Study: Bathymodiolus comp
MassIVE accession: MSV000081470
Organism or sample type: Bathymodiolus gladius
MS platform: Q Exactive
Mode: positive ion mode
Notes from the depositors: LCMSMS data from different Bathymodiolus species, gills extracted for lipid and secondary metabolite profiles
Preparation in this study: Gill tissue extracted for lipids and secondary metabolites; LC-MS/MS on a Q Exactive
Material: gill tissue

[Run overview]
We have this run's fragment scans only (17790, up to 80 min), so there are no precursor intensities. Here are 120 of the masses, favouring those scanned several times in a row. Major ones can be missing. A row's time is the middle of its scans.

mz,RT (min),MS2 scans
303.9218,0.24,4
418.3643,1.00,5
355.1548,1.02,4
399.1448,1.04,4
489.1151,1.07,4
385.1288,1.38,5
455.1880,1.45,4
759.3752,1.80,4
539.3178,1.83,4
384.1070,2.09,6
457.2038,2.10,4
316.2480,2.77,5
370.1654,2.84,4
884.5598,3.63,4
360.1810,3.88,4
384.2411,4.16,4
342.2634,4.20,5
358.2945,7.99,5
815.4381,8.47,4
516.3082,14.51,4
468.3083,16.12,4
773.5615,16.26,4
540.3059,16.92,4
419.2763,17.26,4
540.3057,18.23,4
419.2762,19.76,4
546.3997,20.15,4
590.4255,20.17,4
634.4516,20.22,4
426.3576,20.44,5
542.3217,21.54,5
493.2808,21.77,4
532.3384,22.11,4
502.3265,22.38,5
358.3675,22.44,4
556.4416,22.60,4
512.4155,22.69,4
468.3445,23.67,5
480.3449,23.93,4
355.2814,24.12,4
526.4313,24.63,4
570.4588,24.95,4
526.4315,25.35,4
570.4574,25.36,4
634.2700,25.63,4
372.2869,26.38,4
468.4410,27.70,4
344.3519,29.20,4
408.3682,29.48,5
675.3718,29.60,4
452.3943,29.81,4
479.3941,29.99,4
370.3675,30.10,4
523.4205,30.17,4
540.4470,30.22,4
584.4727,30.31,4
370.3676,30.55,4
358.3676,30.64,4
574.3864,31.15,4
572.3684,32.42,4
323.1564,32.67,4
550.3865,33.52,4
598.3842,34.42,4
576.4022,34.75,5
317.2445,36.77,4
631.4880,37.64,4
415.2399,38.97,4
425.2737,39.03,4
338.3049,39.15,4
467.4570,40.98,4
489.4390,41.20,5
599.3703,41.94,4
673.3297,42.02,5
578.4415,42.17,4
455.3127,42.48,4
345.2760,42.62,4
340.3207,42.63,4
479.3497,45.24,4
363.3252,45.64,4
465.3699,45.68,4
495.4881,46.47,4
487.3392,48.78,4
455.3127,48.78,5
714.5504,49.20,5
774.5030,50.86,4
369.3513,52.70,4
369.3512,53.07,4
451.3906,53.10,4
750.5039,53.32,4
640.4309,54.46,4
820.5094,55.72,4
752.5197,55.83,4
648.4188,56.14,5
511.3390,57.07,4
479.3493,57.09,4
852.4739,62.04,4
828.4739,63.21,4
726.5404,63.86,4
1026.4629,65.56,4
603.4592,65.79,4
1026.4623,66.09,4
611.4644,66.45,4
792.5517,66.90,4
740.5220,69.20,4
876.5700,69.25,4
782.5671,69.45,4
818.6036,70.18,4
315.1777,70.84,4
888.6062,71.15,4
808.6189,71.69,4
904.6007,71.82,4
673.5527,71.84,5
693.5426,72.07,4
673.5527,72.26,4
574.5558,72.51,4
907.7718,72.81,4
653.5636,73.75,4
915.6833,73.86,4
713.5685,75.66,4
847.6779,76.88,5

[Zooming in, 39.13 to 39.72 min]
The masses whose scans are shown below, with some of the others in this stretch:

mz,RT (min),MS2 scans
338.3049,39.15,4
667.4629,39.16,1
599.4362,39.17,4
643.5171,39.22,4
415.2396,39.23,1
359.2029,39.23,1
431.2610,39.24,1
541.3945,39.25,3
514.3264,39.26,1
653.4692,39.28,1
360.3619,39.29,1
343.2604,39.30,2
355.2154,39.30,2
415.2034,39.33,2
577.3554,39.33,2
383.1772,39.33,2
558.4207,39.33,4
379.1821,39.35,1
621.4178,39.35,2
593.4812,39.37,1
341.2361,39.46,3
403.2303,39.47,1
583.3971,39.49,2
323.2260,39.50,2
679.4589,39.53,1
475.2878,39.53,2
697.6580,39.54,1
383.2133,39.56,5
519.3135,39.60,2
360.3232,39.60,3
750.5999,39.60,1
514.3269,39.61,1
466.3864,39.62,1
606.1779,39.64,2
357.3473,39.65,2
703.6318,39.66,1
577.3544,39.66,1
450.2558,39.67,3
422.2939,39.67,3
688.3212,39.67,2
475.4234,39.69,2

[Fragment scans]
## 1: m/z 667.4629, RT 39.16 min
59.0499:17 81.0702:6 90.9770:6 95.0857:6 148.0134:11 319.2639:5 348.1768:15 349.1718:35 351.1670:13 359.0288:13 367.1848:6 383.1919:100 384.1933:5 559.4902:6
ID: Low-mass fragments fit 95.0857 C7H11+, 81.0702 C6H9+. No confident formula. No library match.

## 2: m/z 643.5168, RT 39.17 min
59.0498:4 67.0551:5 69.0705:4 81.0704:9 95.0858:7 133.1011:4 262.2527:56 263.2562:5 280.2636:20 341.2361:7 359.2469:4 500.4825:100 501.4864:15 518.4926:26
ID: Tentatively CCCCCCCCCC=CCCC=CC(O)C(COP(=O)(O)CCN)NC(=O)CCCCCCCCCCCCCCC or a related isomer (C36H71N2O5P, [M+H]+). Likely class: Sphingolipids.
Fragment ions: 500.4825 = C34H62NO+ | 280.2636 = C18H34NO+ | 262.2527 = C18H32N+ | 95.0858 = C7H11+ | 81.0704 = C6H9+ | 69.0705 = C5H9+ | 67.0551 = C5H7+ | 59.0498 = C3H7O+
Possible structures for C36H71N2O5P [M+H]+ (probability): CCCCCCCCCC=CCCC=CC(O)C(COP(=O)(O)CCN)NC(=O)CCCCCCCCCCCCCCC, p=38% | other, p=62%

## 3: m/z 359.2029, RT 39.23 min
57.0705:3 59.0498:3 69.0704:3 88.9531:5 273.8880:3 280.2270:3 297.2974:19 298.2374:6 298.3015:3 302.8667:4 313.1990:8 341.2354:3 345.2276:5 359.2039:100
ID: Neutral losses: CH2O2 to 313.1990. Low-mass fragments fit 69.0704 C5H9+, 59.0498 C3H7O+, 57.0705 C4H9+. No confident formula. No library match.

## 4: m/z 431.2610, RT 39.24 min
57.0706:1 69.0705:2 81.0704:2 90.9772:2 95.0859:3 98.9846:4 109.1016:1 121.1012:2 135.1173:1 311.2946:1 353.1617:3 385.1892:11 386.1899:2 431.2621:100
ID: Low-mass fragments fit 135.1173 C10H15+, 121.1012 C9H13+, 109.1016 C8H13+, 95.0859 C7H11+, 81.0704 C6H9+, 69.0705 C5H9+, 57.0706 C4H9+. No confident formula. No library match.

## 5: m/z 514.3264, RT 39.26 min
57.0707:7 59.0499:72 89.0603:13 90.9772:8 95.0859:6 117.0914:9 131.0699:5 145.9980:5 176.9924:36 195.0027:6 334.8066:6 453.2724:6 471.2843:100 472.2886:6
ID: Tentatively the lipid LPE O-20:2 (C25H50NO6P, [M+Na]+).
Fragment ions: 471.2843 = C23H45NaO6P+ (C2H5N lost) | 195.0027 = C3H9NaO6P+ | 176.9924 = C3H7NaO5P+ | 145.9980 = C2H6NNaO3P+ | 131.0699 = C6H11O3+ | 117.0914 = C6H13O2+ | 95.0859 = C7H11+ | 59.0499 = C3H7O+ | 57.0707 = C4H9+

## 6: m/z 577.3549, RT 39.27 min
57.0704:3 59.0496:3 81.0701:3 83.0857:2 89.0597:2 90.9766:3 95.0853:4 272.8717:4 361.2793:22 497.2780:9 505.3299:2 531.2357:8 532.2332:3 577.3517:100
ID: Low-mass fragments fit 95.0853 C7H11+, 89.0597 C4H9O2+, 83.0857 C6H11+, 81.0701 C6H9+, 59.0496 C3H7O+, 57.0704 C4H9+. No confident formula. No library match.

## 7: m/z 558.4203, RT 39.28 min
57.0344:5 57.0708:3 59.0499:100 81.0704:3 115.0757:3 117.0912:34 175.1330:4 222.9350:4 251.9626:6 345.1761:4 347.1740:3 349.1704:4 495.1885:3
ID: Tentatively PPG (9), CC(O)COC(C)COC(C)COC(C)COC(C)COC(C)COC(C)COC(C)COC(C)CO (C27H56O10, [M+NH4]+). Likely class: Organooxygen compounds.
Fragment ions: 345.1761 = C13H29O10+ | 175.1330 = C9H19O3+ | 117.0912 = C6H13O2+ | 59.0499 = C3H7O+ | 57.0344 = C3H5O+
Possible structures for C27H56O10 [M+NH4]+ (probability): PPG (9), CC(O)COC(C)COC(C)COC(C)COC(C)COC(C)COC(C)COC(C)COC(C)CO, p=56% | other, p=44%

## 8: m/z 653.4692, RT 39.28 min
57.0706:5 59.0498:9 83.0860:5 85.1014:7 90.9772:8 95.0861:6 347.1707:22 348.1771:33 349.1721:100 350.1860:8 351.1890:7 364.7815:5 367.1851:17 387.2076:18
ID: Low-mass fragments fit 95.0861 C7H11+, 85.1014 C6H13+, 83.0860 C6H11+, 59.0498 C3H7O+, 57.0706 C4H9+. No confident formula. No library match.

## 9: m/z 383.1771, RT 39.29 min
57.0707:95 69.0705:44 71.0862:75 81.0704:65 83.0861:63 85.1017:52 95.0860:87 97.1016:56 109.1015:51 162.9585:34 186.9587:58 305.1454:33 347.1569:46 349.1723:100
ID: Neutral losses: 2 H2O to 347.1569. Low-mass fragments fit 109.1015 C8H13+, 97.1016 C7H13+, 95.0860 C7H11+, 85.1017 C6H13+, 83.0861 C6H11+, 81.0704 C6H9+, 71.0862 C5H11+, 69.0705 C5H9+. No confident formula. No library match.

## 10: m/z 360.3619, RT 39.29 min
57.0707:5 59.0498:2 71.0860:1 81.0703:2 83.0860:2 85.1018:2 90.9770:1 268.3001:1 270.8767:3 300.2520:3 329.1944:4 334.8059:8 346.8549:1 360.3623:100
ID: Low-mass fragments fit 85.1018 C6H13+, 83.0860 C6H11+, 81.0703 C6H9+, 71.0860 C5H11+, 59.0498 C3H7O+. No confident formula. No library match.

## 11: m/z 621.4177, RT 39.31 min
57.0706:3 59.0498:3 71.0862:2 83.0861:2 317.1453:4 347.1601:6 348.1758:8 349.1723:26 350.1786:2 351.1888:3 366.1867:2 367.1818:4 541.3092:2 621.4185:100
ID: Ion formula C30H62NaO11+; adduct and structure open. Another ion of the same compound would help confirm this.

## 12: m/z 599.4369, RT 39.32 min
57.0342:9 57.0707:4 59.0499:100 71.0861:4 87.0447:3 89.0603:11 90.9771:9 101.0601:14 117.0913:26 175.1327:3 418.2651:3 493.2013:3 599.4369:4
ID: Tentatively CC(O)COC(C)COC(C)COC(C)COC(C)COCC(C)OCC(C)OCC(C)OCC(C)OCC(C)O or a related isomer (C30H62O11, [M+H]+). Likely class: Organooxygen compounds.
Fragment ions: 599.4369 = C30H63O11+ precursor | 117.0913 = C6H13O2+ | 101.0601 = C5H9O2+ | 89.0603 = C4H9O2+ | 59.0499 = C3H7O+ | 57.0707 = C4H9+ | 57.0342 = C3H5O+

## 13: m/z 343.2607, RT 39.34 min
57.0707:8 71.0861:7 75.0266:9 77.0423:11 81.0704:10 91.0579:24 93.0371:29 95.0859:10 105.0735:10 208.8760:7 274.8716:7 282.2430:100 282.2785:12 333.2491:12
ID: Tentative composition C18H35N2O4+.
Fragment ions: 282.2430 = C17H32NO2+ (CH3NO2 lost) | 95.0859 = C7H11+ | 81.0704 = C6H9+ | 71.0861 = C5H11+ | 57.0707 = C4H9+

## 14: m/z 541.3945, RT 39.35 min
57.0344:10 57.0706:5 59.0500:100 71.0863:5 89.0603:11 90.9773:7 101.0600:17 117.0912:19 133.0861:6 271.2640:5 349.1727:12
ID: Tentatively PPG (9), CC(O)COC(C)COC(C)COC(C)COC(C)COC(C)COC(C)COC(C)COC(C)CO (C27H56O10, [M+H]+). Likely class: Organooxygen compounds.
Fragment ions: 271.2640 = C17H35O2+ | 133.0861 = C6H13O3+ | 117.0912 = C6H13O2+ | 101.0600 = C5H9O2+ | 89.0603 = C4H9O2+ | 71.0863 = C5H11+ | 59.0500 = C3H7O+ | 57.0706 = C4H9+ | 57.0344 = C3H5O+
Possible structures for C27H56O10 [M+H]+ (probability): PPG (9), CC(O)COC(C)COC(C)COC(C)COC(C)COC(C)COC(C)COC(C)COC(C)CO, p=61% | other, p=39%

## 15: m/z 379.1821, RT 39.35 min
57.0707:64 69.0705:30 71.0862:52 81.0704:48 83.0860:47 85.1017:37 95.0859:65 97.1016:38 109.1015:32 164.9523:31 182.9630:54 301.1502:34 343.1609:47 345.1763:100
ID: Low-mass fragments fit 109.1015 C8H13+, 97.1016 C7H13+, 95.0859 C7H11+, 85.1017 C6H13+, 83.0860 C6H11+, 81.0704 C6H9+, 71.0862 C5H11+, 69.0705 C5H9+. No confident formula. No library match.

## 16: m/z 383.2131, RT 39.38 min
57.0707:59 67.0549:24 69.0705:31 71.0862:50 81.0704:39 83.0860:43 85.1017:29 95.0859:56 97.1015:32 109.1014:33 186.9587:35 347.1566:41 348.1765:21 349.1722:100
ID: Neutral losses: H2O + NH3 to 348.1765. Low-mass fragments fit 109.1014 C8H13+, 97.1015 C7H13+, 95.0859 C7H11+, 85.1017 C6H13+, 83.0860 C6H11+, 81.0704 C6H9+, 71.0862 C5H11+, 69.0705 C5H9+, 67.0549 C5H7+. No confident formula. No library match.

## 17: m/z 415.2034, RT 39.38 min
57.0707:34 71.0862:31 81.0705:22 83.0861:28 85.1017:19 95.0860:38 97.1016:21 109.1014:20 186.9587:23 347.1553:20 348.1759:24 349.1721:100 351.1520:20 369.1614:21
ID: Low-mass fragments fit 109.1014 C8H13+, 97.1016 C7H13+, 95.0860 C7H11+, 85.1017 C6H13+, 83.0861 C6H11+, 81.0705 C6H9+, 71.0862 C5H11+. No confident formula. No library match.

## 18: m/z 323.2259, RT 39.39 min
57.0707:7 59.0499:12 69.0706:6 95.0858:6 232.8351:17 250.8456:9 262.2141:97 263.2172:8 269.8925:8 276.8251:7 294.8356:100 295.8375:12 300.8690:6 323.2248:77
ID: Low-mass fragments fit 95.0858 C7H11+, 69.0706 C5H9+. No confident formula. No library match.

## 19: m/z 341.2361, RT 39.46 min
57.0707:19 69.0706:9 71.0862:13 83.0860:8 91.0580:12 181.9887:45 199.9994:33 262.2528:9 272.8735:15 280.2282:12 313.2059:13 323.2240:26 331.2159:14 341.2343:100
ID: Neutral losses: C2H4 to 313.2059. Low-mass fragments fit 83.0860 C6H11+, 71.0862 C5H11+, 69.0706 C5H9+. No confident formula. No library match.

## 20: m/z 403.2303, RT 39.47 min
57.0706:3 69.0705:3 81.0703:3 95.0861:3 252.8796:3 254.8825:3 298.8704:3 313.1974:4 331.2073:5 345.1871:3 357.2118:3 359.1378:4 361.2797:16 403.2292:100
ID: Low-mass fragments fit 95.0861 C7H11+, 81.0703 C6H9+, 69.0705 C5H9+. No confident formula. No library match.

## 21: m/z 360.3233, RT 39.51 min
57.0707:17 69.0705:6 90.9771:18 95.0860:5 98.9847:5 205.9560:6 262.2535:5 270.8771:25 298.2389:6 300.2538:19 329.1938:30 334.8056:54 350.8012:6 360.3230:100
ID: Tentative composition C22H43NNaO+. Another ion of the same compound would help confirm this.

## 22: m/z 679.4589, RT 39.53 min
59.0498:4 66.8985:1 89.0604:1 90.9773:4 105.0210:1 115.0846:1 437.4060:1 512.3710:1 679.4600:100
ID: Ion formula C33H68NaO12+; adduct and structure open. Another ion of the same compound would help confirm this.

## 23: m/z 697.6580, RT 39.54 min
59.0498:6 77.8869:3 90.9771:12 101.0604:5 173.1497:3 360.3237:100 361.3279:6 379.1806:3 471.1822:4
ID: Tentative composition C44H86N2NaO2+.
Fragment ions: 360.3237 = C22H43NNaO+ | 101.0604 = C5H9O2+ | 59.0498 = C3H7O+

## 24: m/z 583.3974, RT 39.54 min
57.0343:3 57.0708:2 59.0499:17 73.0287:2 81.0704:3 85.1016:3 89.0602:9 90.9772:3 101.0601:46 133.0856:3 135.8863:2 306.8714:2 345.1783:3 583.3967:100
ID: Low-mass fragments fit 101.0601 C5H9O2+, 89.0602 C4H9O2+, 85.1016 C6H13+, 81.0704 C6H9+. Commonly read as 89.0602 (polyethylene glycol unit), though other structures fit. No confident formula. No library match.

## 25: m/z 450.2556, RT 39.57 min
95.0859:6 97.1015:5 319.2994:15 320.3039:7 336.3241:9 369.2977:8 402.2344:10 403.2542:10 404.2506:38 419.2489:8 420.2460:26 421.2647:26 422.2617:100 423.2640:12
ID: Neutral losses: CO to 422.2617, CH2O to 420.2460, CH2O2 to 404.2506. Low-mass fragments fit 97.1015 C7H13+, 95.0859 C7H11+. No confident formula. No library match.

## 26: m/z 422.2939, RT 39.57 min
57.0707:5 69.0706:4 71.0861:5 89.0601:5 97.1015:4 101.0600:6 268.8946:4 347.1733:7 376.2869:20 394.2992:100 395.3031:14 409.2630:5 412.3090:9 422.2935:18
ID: Neutral losses: CO to 394.2992. Low-mass fragments fit 101.0600 C5H9O2+, 89.0601 C4H9O2+. Ranked ion formulas (unconfirmed): C21H44NO5S+, score 0.34. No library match.

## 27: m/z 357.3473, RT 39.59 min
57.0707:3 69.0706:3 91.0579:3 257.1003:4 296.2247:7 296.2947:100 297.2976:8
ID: Tentative composition C21H45N2O2+.
Fragment ions: 296.2947 = C19H38NO+ (C2H7NO lost)
Possible structures for C21H44N2O2 [M+H]+ (probability): 3-(hexadecanoylamino)-N,N-dimethylpropan-1-amine oxide, CCCCCCCCCCCCCCCC(=O)NCCC[N+](C)(C)[O-], p=25% | other, p=75%

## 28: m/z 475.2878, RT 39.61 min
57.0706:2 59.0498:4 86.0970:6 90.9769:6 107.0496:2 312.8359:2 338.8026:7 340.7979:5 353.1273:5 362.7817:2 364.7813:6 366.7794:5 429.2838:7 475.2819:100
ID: Neutral losses: CH2O2 to 429.2838. Low-mass fragments fit 107.0496 C7H7O+, 86.0970 C5H12N+, 59.0498 C3H7O+, 57.0706 C4H9+. Commonly read as 86.0970 (leucine or isoleucine immonium), though other structures fit. No confident formula. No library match.

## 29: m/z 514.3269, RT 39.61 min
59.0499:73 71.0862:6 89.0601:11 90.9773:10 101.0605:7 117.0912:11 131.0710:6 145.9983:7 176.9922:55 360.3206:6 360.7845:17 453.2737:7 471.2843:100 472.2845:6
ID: Tentatively the lipid LPE O-20:2 (C25H50NO6P, [M+Na]+).
Fragment ions: 471.2843 = C23H45NaO6P+ (C2H5N lost) | 453.2737 = C23H43NaO5P+ (C2H7NO lost) | 176.9922 = C3H7NaO5P+ | 145.9983 = C2H6NNaO3P+ | 131.0710 = C6H11O3+ | 117.0912 = C6H13O2+ | 101.0605 = C5H9O2+ | 71.0862 = C5H11+ | 59.0499 = C3H7O+

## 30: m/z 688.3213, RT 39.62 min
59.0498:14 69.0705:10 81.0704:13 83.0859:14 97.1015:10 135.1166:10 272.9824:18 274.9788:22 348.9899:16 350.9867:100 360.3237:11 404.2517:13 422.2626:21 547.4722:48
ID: Low-mass fragments fit 97.1015 C7H13+, 83.0859 C6H11+, 81.0704 C6H9+, 69.0705 C5H9+, 59.0498 C3H7O+. No confident formula. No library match.

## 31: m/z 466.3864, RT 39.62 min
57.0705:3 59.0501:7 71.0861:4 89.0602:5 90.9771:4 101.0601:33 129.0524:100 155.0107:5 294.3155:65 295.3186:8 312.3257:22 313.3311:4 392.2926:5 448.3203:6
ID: Low-mass fragments fit 101.0601 C5H9O2+. No confident formula. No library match.

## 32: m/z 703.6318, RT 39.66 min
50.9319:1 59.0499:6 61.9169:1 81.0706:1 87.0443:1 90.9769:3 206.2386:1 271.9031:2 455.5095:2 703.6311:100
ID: Low-mass fragments fit 87.0443 C4H7O2+, 81.0706 C6H9+. No confident formula. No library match.

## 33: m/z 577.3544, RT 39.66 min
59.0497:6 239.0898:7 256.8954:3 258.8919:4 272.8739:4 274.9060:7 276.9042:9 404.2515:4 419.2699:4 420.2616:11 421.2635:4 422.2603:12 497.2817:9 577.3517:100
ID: Low-mass fragments fit 59.0497 C3H7O+. No confident formula. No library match.

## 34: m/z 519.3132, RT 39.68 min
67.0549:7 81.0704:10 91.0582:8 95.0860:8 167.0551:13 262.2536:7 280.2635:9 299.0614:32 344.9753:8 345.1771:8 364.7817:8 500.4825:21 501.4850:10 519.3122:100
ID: Reads as siloxane background ion. This scan alone may not settle the call.

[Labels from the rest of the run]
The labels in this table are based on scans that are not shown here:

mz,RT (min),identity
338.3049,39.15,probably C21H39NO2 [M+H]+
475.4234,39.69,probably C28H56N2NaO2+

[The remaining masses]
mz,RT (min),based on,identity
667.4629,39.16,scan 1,unknown
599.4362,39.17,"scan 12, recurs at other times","tentatively CC(O)COC(C)COC(C)COC(C)COC(C)COCC(C)OCC(C)OCC(C)OCC(C)OCC(C)O or an isomer, C30H62O11 [M+H]+, usually a lab contaminant (perhaps background, or a peak's tail)"
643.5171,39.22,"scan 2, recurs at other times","tentatively CCCCCCCCCC=CCCC=CC(O)C(COP(=O)(O)CCN)NC(=O)CCCCCCCCCCCCCCC or an isomer, C36H71N2O5P [M+H]+ (perhaps background, or a peak's tail)"
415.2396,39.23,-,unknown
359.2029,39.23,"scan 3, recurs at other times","unknown (perhaps background, or a peak's tail)"
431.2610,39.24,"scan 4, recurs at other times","unknown (perhaps background, or a peak's tail)"
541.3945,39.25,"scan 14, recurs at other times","tentatively PPG (9), C27H56O10 [M+H]+, usually a lab contaminant (perhaps background, or a peak's tail)"
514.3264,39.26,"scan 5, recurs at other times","tentatively LPE O-20:2, C25H50NO6P [M+Na]+ (perhaps background, or a peak's tail)"
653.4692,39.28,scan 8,unknown
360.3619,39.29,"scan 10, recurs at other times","unknown (perhaps background, or a peak's tail)"
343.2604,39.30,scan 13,tentatively C18H35N2O4+
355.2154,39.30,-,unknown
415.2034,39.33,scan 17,unknown
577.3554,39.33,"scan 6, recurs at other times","unknown (perhaps background, or a peak's tail)"
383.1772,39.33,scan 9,unknown
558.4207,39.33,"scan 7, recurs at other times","tentatively PPG (9), C27H56O10 [M+NH4]+, usually a lab contaminant (perhaps background, or a peak's tail)"
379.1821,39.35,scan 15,unknown
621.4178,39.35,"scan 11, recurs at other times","probably C30H62NaO11+ (perhaps background, or a peak's tail)"
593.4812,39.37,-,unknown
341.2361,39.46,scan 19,unknown
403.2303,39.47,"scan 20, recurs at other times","unknown (perhaps background, or a peak's tail)"
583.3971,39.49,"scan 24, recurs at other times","unknown (perhaps background, or a peak's tail)"
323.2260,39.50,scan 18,unknown
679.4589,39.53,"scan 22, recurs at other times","probably C33H68NaO12+ (perhaps background, or a peak's tail)"
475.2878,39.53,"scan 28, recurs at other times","unknown (perhaps background, or a peak's tail)"
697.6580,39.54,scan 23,tentatively C44H86N2NaO2+
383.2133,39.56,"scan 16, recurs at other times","unknown (perhaps background, or a peak's tail)"
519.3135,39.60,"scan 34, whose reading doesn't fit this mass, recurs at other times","unknown (perhaps background, or a peak's tail)"
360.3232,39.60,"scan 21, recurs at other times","tentatively C22H43NNaO+ (perhaps background, or a peak's tail)"
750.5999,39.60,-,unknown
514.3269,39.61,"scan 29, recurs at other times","tentatively LPE O-20:2, C25H50NO6P [M+Na]+ (perhaps background, or a peak's tail)"
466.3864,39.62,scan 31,unknown
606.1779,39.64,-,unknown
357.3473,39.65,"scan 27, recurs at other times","tentatively C21H45N2O2+ (perhaps background, or a peak's tail)"
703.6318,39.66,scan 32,unknown
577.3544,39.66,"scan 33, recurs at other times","unknown (perhaps background, or a peak's tail)"
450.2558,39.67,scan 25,unknown
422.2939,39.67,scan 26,unknown
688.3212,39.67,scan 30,unknown